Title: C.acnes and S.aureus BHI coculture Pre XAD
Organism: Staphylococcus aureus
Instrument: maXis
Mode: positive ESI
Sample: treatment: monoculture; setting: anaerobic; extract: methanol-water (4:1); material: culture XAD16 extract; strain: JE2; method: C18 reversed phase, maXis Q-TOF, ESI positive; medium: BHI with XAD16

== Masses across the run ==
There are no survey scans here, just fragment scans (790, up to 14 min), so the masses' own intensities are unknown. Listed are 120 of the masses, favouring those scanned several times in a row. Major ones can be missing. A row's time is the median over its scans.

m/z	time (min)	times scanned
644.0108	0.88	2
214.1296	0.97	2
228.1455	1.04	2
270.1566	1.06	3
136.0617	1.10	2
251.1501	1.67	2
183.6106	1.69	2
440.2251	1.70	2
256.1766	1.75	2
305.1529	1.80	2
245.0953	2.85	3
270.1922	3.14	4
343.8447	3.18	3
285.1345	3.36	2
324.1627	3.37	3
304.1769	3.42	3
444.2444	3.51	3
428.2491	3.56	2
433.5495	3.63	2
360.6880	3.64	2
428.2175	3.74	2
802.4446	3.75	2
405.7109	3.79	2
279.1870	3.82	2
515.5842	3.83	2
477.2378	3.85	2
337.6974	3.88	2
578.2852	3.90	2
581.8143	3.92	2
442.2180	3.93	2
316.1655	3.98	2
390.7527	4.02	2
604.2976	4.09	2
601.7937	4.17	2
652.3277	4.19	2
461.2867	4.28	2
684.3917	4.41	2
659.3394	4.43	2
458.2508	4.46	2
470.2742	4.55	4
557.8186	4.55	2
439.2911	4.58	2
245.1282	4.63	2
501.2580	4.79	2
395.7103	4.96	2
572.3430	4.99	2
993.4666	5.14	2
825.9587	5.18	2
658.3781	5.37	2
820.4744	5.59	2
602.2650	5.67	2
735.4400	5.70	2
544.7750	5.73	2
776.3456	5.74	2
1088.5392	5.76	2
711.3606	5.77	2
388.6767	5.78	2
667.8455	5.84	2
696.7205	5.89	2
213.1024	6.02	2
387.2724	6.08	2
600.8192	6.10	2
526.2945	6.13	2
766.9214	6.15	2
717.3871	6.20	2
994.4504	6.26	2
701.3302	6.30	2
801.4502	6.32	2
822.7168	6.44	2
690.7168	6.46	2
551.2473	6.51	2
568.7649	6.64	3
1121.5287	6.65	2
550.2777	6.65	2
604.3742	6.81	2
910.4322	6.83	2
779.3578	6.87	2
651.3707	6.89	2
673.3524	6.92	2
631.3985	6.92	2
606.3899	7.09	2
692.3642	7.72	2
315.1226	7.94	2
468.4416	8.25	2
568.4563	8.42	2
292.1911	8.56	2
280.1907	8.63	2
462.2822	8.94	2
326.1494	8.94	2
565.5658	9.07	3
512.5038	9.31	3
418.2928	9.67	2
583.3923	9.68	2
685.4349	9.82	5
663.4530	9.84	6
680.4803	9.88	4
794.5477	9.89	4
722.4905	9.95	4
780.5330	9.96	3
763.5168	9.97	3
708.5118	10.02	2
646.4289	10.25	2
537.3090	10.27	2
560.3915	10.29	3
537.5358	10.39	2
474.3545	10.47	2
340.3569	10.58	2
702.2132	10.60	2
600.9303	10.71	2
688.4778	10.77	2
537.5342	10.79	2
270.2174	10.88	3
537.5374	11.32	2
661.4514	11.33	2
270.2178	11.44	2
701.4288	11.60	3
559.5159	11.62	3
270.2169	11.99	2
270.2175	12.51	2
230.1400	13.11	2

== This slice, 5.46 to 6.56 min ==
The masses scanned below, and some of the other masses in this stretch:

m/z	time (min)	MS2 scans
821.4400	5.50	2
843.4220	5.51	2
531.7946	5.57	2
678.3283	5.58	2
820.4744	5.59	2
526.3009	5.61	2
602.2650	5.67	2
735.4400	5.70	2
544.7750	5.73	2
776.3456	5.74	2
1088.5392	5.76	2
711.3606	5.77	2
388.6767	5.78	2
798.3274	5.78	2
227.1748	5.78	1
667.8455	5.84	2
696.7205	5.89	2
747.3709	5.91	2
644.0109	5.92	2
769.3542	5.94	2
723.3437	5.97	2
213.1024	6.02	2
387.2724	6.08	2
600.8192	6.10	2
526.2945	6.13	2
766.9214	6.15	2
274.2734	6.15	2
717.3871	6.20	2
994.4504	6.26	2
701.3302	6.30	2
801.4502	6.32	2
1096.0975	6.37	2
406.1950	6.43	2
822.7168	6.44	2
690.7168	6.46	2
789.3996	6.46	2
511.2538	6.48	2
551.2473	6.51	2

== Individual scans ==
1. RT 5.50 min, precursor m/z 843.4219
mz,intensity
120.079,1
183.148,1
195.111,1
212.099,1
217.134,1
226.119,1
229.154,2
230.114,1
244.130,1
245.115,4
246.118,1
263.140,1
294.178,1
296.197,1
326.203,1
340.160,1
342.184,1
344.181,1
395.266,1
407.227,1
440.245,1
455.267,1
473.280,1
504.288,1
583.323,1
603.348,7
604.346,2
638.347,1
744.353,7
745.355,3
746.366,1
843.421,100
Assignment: Likely formula C38H60N8O12 ([M+Na]+, ion C38H60N8NaO12+). Another ion of the same compound would help confirm this.
Fragment ions: 217.134 = C13H17N2O+; 226.119 = C10H16N3O3+; 229.154 = C11H21N2O3+; 296.197 = C15H26N3O3+; 746.366 = C33H53N7NaO11+; 843.421 = precursor

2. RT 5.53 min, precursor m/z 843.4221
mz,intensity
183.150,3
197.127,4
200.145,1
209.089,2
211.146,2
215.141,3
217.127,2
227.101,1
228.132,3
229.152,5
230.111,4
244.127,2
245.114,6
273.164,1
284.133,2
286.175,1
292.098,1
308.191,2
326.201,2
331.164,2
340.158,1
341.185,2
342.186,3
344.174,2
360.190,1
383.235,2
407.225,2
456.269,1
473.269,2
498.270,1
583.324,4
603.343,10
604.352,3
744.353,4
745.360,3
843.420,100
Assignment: Likely formula C38H60N8O12 ([M+Na]+, ion C38H60N8NaO12+). Another ion of the same compound would help confirm this.
Fragment ions: 197.127 = C8H15N5O+•; 215.141 = C13H20NaO+; 217.127 = C6H18N4NaO3+; 228.132 = C8H19N3NaO3+; 745.360 = C35H54N4NaO12+; 843.420 = precursor

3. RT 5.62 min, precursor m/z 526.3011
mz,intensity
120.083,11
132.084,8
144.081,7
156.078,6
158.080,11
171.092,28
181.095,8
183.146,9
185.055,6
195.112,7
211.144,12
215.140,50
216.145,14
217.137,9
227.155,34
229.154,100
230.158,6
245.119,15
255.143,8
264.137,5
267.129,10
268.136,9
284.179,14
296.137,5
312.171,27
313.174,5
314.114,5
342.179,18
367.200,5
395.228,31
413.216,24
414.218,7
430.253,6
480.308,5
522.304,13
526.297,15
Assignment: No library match. No formula scored well. Fragments with one fitting formula: 171.092 C11H11N2+, 144.081 C10H10N+.

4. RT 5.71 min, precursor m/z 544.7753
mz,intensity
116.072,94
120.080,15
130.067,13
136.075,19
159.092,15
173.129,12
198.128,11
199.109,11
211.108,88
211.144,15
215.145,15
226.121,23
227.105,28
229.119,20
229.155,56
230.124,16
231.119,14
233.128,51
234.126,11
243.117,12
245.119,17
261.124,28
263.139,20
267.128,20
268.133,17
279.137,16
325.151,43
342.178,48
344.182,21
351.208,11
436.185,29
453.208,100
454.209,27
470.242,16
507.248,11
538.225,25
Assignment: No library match. No formula scored well. Fragments with one fitting formula: 159.092 C10H11N2+, 120.080 C8H10N+. Commonly read as 120.080 (phenylalanine immonium), though other structures fit.

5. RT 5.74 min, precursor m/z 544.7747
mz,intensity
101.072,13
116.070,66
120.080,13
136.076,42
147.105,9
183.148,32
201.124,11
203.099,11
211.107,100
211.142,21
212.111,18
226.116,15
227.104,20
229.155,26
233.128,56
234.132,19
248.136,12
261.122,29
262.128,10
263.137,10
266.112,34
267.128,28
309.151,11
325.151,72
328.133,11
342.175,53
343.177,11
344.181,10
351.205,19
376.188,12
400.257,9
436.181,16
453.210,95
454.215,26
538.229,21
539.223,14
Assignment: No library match. No formula scored well. Fragments with one fitting formula: 136.076 C8H10NO+, 120.080 C8H10N+, 116.070 C5H10NO2+. Commonly read as 136.076 (tyrosine immonium), though other structures fit.

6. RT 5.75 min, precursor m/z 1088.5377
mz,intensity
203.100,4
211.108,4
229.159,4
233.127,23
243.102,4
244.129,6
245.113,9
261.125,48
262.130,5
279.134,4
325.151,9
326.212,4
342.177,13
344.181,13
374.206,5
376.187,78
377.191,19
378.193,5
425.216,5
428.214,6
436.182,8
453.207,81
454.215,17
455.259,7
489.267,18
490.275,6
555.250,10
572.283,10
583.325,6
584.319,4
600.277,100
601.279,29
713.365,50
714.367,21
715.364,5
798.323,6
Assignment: Best ion formula, uncertain: C53H74N11O14+.
Fragment ions: 229.159 = C16H21O+; 233.127 = C11H15N5O+•; 244.129 = C10H18N3O4+; 245.113 = C10H17N2O5+; 261.125 = C17H15N3+•; 326.212 = C21H28NO2+

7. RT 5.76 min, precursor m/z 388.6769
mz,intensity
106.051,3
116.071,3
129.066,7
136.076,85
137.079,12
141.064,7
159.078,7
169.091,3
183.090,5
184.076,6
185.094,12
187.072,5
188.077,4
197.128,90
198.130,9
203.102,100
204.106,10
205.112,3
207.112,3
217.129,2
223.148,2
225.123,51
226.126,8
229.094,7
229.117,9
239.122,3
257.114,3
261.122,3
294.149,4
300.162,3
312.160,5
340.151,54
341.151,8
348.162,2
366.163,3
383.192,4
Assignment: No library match. No formula scored well. Fragments with one fitting formula: 136.076 C8H10NO+, 129.066 C5H9N2O2+. Commonly read as 136.076 (tyrosine immonium), though other structures fit.

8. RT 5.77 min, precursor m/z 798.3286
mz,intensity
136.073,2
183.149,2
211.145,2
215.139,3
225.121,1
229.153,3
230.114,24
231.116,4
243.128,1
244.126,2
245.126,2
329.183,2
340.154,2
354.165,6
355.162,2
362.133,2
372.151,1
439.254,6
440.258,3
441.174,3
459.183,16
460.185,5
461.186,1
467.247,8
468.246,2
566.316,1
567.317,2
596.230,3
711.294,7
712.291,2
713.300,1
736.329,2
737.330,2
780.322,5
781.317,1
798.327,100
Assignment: Likely formula C35H49N7O13 ([M+Na]+, ion C35H49N7NaO13+). Class: Polypeptides. Another ion of the same compound would help confirm this.
Fragment ions: 136.073 = C6H11NNaO+; 183.149 = C10H19N2O+; 215.139 = C10H19N2O3+; 225.121 = C9H18N2NaO3+; 245.126 = C12H18N2NaO2+; 736.329 = C34H47N7NaO10+; 798.327 = precursor

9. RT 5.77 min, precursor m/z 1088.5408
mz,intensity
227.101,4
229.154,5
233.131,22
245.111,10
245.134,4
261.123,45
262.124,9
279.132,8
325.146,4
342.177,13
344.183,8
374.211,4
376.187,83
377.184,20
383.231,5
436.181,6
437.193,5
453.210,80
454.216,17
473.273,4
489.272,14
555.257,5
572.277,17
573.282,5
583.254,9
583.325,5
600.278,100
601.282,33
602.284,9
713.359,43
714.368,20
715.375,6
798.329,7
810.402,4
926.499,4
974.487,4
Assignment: Best ion formula, uncertain: C53H74N11O14+.
Fragment ions: 229.154 = C11H21N2O3+; 261.123 = C14H17N2O3+; 279.132 = C10H15N8O2+; 344.183 = C16H22N7O2+

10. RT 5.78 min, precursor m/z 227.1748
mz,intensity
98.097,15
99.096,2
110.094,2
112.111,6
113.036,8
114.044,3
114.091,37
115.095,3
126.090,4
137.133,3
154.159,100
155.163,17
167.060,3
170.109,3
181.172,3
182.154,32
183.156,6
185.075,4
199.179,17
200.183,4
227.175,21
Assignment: Best ion formula, uncertain: C12H23N2O2+. A better scan would help confirm this.
Fragment ions: 98.097 = C6H12N+; 114.091 = C6H12NO+; 154.159 = C10H20N+; 182.154 = C11H20NO+; 227.175 = precursor
Candidates for C12H22N2O2 [M+H]+, with the chance of each: Cyclo(L-leucyl-leucyl), CC(C)CC1NC(=O)C(CC(C)C)NC1=O, p=0.12; 4-methyl-2-(4-methyl-2-oxopiperidin-1-yl)pentanamide, CC(C)CC(C(N)=O)N1CCC(C)CC1=O, p=0.03; Cyclo-(Leu-Ile), CCC(C)C1N=C(O)C(CC(C)C)N=C1O, p=0.03; not listed, p=0.82

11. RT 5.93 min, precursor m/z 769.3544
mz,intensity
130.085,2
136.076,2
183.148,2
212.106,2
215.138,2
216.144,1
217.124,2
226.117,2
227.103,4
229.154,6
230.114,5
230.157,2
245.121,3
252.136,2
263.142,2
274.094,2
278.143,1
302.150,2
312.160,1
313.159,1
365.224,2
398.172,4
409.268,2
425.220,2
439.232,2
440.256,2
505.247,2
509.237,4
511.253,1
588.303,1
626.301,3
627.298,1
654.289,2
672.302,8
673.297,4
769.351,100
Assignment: Likely formula C39H50N6O9 ([M+Na]+, ion C39H50N6NaO9+). Another ion of the same compound would help confirm this.
Fragment ions: 130.085 = C6H12NO2+; 136.076 = C8H10NO+; 183.148 = C10H19N2O+; 212.106 = C14H14NO+; 215.138 = C10H19N2O3+; 229.154 = C11H21N2O3+; 230.114 = C9H16N3O4+; 252.136 = C15H19NNaO+; 263.142 = C19H19O+; 278.143 = C7H21N5NaO5+; 312.160 = C19H22NO3+; 769.351 = precursor

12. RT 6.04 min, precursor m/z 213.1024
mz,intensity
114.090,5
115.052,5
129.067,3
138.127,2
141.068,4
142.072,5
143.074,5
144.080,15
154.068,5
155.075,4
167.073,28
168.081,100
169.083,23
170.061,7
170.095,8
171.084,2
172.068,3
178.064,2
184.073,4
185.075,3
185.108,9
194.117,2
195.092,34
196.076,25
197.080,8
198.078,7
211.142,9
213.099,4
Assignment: Best ion formula, uncertain: C13H13N2O+. This spectrum alone may not be enough to confirm it.
Fragment ions: 144.080 = C10H10N+; 167.073 = C12H9N+•; 168.081 = C12H10N+; 195.092 = C13H11N2+; 196.076 = C13H10NO+

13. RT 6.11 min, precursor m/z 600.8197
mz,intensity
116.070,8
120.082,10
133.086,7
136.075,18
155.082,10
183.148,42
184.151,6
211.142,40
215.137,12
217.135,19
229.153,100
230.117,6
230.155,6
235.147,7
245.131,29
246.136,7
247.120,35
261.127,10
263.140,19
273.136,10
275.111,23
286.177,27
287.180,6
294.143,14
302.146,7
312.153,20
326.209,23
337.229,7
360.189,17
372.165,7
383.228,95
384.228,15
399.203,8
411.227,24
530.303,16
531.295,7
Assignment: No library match. No formula scored well. Fragments with one fitting formula: 133.086 C6H13O3+, 116.070 C5H10NO2+.

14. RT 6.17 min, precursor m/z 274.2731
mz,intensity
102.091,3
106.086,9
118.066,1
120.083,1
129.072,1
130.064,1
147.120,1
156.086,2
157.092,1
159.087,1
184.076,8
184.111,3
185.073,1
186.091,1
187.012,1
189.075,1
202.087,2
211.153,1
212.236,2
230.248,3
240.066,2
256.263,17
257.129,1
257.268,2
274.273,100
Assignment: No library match. No formula scored well. Mass differences fit H2O to 256.263. Fragments with one fitting formula: 106.086 C4H12NO2+.

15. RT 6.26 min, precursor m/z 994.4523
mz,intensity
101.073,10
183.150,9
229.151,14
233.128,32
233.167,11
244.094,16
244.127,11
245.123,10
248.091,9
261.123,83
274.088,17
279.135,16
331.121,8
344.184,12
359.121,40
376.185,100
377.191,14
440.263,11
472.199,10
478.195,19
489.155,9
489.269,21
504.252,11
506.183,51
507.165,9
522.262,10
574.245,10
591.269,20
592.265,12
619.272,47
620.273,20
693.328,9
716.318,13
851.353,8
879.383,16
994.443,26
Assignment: Best ion formula, uncertain: C47H64N9O15+.
Fragment ions: 233.128 = C13H17N2O2+; 244.094 = C10H10N7O+; 248.091 = C13H14NO4+; 261.123 = C14H17N2O3+; 274.088 = C6H16N3O9+; 331.121 = C7H19N6O9+; 879.383 = C42H55N8O13+; 994.443 = precursor

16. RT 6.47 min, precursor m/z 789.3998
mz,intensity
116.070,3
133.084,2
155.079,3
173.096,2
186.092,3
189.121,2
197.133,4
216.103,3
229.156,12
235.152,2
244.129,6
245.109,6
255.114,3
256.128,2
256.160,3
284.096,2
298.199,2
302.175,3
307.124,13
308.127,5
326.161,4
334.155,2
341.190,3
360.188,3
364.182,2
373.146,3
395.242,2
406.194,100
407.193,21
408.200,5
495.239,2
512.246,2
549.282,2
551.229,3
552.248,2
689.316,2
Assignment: Best ion formula, uncertain: C36H58N6NaO12+.
Fragment ions: 229.156 = C14H22NaO+; 244.129 = C10H18N3O4+; 245.109 = C5H17N4O7+

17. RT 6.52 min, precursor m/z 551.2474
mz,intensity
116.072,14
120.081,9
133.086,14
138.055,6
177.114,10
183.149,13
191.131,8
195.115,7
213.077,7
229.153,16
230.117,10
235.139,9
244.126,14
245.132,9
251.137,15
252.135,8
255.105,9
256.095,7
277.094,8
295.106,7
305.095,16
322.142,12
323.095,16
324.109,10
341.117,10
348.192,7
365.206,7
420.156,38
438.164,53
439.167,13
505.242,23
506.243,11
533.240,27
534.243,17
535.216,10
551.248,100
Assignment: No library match. Formula candidates: C29H35N4O7+ 0.11. Mass differences fit CH2O2 to 505.242. Fragments with one fitting formula: 138.055 C7H8NO2+, 133.086 C6H13O3+, 120.081 C8H10N+. Commonly read as 133.086 (polyethylene glycol unit), 120.081 (phenylalanine immonium), though other structures fit.

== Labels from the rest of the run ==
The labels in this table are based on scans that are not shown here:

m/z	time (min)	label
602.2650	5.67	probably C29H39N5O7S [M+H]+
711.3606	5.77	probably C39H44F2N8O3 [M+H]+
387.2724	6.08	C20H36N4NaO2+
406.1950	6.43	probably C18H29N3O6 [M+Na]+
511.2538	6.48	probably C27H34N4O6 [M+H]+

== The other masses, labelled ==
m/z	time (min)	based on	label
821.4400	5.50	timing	probably [M+H]+ of the molecule that gives 843.4220 (C38H60N8O12)
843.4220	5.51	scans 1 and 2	probably C38H60N8O12 [M+Na]+
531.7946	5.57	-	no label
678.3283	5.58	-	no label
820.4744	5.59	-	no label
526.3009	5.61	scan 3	no label
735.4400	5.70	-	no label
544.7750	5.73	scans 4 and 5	no label
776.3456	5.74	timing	probably [M+H]+ of the molecule that gives 798.3274 (C35H49N7O13)
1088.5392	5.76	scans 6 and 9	tentatively C53H74N11O14+
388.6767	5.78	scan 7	no label
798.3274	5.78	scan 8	probably C35H49N7O13 [M+Na]+
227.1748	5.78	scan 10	tentatively C12H23N2O2+
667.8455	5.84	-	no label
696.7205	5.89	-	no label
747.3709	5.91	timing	probably [M+H]+ of the molecule that gives 769.3542 (C39H50N6O9)
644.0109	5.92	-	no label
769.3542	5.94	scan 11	probably C39H50N6O9 [M+Na]+
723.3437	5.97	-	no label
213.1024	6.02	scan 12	tentatively C13H13N2O+
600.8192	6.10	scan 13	no label
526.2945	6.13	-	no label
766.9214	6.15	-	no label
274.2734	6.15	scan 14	no label
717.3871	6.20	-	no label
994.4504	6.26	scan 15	tentatively C47H64N9O15+
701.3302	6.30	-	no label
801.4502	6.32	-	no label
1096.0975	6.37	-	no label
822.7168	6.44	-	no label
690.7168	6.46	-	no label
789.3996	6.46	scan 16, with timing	probably [2M+Na]+ of the molecule that gives 406.1950 (C18H29N3O6)
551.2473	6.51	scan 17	no label

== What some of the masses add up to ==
- At 5.51 min, 2 masses probably come from one molecule, C38H60N8O12: 843.4220 [M+Na]+ and 821.4400 [M+H]+.
- At 5.78 min, 2 masses probably come from one molecule, C35H49N7O13: 798.3274 [M+Na]+ and 776.3456 [M+H]+.
- At 5.94 min, 2 masses probably come from one molecule, C39H50N6O9: 769.3542 [M+Na]+ and 747.3709 [M+H]+.
- At 6.43 min, 2 masses probably come from one molecule, C18H29N3O6: 406.1950 [M+Na]+ and 789.3996 [2M+Na]+.